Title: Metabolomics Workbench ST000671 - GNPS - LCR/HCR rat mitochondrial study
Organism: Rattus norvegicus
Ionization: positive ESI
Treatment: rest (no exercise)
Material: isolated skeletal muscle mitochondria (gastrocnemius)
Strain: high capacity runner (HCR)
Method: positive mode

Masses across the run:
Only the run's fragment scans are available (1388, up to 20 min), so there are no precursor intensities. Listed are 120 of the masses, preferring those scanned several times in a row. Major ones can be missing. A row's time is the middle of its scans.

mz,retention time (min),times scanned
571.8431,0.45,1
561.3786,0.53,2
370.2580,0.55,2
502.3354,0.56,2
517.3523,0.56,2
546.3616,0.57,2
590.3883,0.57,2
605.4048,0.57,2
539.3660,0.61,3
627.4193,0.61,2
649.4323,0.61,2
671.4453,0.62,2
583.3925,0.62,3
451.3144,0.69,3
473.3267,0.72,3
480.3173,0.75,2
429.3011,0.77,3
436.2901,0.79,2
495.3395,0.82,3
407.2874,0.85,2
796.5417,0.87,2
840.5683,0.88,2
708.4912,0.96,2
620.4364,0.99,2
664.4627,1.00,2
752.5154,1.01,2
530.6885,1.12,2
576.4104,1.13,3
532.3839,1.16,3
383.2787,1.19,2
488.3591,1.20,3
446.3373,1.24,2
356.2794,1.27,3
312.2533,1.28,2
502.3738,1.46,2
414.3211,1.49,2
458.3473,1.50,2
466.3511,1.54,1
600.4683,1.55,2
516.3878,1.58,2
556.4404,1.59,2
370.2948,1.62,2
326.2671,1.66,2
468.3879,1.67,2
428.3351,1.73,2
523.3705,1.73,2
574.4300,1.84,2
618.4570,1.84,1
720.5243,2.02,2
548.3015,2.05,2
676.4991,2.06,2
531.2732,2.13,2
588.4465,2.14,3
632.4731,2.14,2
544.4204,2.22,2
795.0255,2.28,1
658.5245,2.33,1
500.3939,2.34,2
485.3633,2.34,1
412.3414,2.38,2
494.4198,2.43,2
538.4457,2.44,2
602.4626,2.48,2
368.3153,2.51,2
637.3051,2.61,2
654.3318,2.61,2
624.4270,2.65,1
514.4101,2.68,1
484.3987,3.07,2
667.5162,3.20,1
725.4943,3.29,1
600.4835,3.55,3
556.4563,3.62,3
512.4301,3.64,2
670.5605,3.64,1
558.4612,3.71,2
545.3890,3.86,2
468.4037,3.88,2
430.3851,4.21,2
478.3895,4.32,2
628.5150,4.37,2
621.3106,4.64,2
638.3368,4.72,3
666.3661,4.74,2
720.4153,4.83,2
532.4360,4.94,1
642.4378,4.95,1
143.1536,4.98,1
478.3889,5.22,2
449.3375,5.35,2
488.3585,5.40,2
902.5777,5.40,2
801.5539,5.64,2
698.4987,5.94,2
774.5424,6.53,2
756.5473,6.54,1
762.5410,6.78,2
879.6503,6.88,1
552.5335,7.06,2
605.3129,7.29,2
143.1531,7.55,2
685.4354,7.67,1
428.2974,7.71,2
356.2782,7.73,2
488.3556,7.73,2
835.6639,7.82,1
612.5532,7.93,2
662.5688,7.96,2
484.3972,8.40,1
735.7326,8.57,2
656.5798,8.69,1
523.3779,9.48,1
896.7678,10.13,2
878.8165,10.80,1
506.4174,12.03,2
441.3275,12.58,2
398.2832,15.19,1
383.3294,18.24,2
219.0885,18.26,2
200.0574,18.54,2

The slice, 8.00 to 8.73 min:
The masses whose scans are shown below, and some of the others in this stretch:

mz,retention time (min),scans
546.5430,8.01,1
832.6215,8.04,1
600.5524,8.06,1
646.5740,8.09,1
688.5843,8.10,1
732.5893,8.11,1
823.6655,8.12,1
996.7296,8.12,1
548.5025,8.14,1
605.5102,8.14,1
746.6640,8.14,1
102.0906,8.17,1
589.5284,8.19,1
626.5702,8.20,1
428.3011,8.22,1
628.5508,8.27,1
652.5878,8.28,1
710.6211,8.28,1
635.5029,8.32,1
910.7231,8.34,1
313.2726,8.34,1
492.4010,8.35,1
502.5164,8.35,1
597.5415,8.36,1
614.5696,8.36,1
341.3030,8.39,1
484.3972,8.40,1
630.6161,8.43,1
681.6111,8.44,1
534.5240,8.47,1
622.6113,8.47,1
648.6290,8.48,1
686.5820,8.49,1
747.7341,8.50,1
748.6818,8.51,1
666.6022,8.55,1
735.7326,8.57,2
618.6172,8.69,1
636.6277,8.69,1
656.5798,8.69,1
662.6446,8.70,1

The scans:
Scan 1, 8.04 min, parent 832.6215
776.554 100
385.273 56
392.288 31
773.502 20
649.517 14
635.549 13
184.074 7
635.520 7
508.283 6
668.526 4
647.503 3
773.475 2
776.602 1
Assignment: Best ion formula, uncertain: C49H87NO7P+. Confidence 0.76.

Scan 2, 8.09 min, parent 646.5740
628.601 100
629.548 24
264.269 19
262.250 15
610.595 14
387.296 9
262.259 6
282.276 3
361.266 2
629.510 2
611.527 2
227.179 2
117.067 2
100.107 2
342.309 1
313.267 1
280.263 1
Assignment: Mass differences fit NH3 to 629.548, HCl to 610.595.

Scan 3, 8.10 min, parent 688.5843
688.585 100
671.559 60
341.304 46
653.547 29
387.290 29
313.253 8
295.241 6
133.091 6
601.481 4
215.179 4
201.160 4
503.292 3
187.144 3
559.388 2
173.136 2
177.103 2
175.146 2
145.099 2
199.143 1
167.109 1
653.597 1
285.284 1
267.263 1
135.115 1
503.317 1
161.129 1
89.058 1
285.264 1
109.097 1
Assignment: Lipid: DG 18:0_22:5 (C43H74O5, [M+NH4]+).

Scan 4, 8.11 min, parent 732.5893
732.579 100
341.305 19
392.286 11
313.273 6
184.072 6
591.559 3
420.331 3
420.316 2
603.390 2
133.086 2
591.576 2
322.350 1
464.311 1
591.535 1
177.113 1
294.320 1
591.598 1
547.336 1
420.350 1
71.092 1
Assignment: Composition C41H83NO7P+; not identified further. Confidence 0.99.

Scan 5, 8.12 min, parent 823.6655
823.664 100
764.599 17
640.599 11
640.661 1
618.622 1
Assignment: Lipid SM 41:1;O2 (C46H93N2O6P, [M+Na]+); chains and positions are not fixed. Confidence 0.95.

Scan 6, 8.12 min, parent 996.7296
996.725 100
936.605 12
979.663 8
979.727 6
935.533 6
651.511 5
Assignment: Composition C54H103NNaO13+; not identified further. This ion alone may not settle the call.

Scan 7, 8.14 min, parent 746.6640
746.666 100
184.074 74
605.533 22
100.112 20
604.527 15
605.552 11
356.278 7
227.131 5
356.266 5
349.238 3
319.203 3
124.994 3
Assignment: Tentative formulas, best first: C47H88NO5+, score 0.69. By mass alone: 100.112 C6H14N+.

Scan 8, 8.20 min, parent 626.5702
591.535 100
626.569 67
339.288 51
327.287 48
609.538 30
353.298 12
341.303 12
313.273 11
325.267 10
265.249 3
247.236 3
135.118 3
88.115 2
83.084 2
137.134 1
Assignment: diacylglycerol; DG 17:0_18:1; C38H72O5; [M+NH4]+.

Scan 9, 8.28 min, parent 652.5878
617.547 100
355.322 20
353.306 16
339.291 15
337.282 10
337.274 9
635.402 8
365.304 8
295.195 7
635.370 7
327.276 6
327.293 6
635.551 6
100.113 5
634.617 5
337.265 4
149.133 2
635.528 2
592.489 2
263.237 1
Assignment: C40H78NO5+; most likely C40H74O5 as [M+NH4]+. No structure assigned. Confidence 0.95.

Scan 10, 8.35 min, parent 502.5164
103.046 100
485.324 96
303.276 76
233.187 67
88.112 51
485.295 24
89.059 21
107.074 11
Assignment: By mass alone: 89.059 C4H9O2+, 88.112 C5H14N+.

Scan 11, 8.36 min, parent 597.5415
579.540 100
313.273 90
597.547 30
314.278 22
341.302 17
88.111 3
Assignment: Best ion formula, uncertain: C37H73O5+. This ion alone may not settle the call.

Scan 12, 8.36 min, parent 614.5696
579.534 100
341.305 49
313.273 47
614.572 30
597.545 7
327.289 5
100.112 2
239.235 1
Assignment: [M+NH4]+ of DG 16:0_18:0, C37H72O5 (rule-based lipid annotation). The spectrum gives chain length, not branching or attachment site.

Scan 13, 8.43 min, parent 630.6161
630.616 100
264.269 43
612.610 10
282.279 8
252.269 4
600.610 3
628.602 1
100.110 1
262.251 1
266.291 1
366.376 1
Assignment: Composition C42H80NO2+; not identified further. Confidence 1.00.

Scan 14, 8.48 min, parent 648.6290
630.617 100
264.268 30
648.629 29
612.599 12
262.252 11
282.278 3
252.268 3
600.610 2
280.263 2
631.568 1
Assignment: Composition C42H82NO3+; not identified further. Confidence 1.00.

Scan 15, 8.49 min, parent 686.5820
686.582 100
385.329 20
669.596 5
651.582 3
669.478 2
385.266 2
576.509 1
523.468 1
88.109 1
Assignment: Composition C42H81KNO3+; not identified further. This ion alone may not settle the call.

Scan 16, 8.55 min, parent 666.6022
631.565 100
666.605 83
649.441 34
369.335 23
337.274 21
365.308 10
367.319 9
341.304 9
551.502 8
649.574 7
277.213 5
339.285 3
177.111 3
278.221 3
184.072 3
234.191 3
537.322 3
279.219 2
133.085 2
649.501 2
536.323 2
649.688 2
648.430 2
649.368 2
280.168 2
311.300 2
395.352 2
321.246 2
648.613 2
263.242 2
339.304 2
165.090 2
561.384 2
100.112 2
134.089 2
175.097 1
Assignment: Fragments are those of a diacylglycerol. Mass fits DG 38:2, C41H76O5, as [M+NH4]+.

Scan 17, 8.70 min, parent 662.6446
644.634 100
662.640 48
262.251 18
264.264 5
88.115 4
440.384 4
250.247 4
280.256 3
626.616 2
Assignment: C43H84NO3+; most likely C43H83NO3 as [M+H]+. No structure assigned. Confidence 0.98.

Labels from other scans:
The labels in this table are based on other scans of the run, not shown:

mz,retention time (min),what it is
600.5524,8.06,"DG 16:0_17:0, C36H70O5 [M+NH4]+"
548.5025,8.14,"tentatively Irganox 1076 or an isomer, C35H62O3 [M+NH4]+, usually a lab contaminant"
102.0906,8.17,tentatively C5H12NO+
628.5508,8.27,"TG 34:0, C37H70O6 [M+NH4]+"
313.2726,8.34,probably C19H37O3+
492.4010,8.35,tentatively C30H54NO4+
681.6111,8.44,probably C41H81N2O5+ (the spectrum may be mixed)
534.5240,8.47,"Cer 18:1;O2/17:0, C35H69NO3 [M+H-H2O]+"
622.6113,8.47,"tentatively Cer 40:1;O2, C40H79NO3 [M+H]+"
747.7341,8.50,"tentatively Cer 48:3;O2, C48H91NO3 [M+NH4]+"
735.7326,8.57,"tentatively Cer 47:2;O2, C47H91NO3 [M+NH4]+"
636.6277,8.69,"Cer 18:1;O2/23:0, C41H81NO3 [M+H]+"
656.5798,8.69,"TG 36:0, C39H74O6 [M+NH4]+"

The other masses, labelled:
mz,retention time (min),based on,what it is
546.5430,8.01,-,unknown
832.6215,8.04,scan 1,tentatively C49H87NO7P+
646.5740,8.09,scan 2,unknown
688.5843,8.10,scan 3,"DG 18:0_22:5, C43H74O5 [M+NH4]+"
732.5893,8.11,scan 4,C41H83NO7P+
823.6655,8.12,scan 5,"SM 41:1;O2, C46H93N2O6P [M+Na]+"
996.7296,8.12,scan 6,probably C54H103NNaO13+
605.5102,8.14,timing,probably [M+Na]+ of the molecule that gives 600.5524 (DG 16:0_17:0)
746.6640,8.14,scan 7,unknown
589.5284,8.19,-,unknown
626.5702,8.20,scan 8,"DG 17:0_18:1, C38H72O5 [M+NH4]+"
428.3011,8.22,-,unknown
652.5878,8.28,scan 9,probably C40H74O5 [M+NH4]+
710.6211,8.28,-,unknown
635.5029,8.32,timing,probably [M+K]+ of the molecule that gives 614.5696 (DG 16:0_18:0)
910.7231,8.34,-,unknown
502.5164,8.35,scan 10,unknown
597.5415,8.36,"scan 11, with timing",probably [M+H]+ of the molecule that gives 614.5696 (DG 16:0_18:0)
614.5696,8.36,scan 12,"DG 16:0_18:0, C37H72O5 [M+NH4]+"
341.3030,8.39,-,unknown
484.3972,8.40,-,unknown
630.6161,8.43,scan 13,C42H80NO2+
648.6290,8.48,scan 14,C42H82NO3+
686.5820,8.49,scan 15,probably C42H81KNO3+
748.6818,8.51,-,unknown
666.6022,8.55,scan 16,"DG 38:2, C41H76O5 [M+NH4]+"
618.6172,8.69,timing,probably [M+H-H2O]+ of the molecule that gives 636.6277 (Cer 18:1;O2/23:0)
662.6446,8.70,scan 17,probably C43H83NO3 [M+H]+

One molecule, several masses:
- At 8.06 min, 2 masses probably come from one molecule, DG 16:0_17:0 (C36H70O5): 600.5524 [M+NH4]+ and 605.5102 [M+Na]+.
- At 8.36 min, 3 masses probably come from one molecule, DG 16:0_18:0 (C37H72O5): 614.5696 [M+NH4]+, 597.5415 [M+H]+ and 635.5029 [M+K]+.
- At 8.69 min, 2 masses probably come from one molecule, Cer 18:1;O2/23:0 (C41H81NO3): 636.6277 [M+H]+ and 618.6172 [M+H-H2O]+.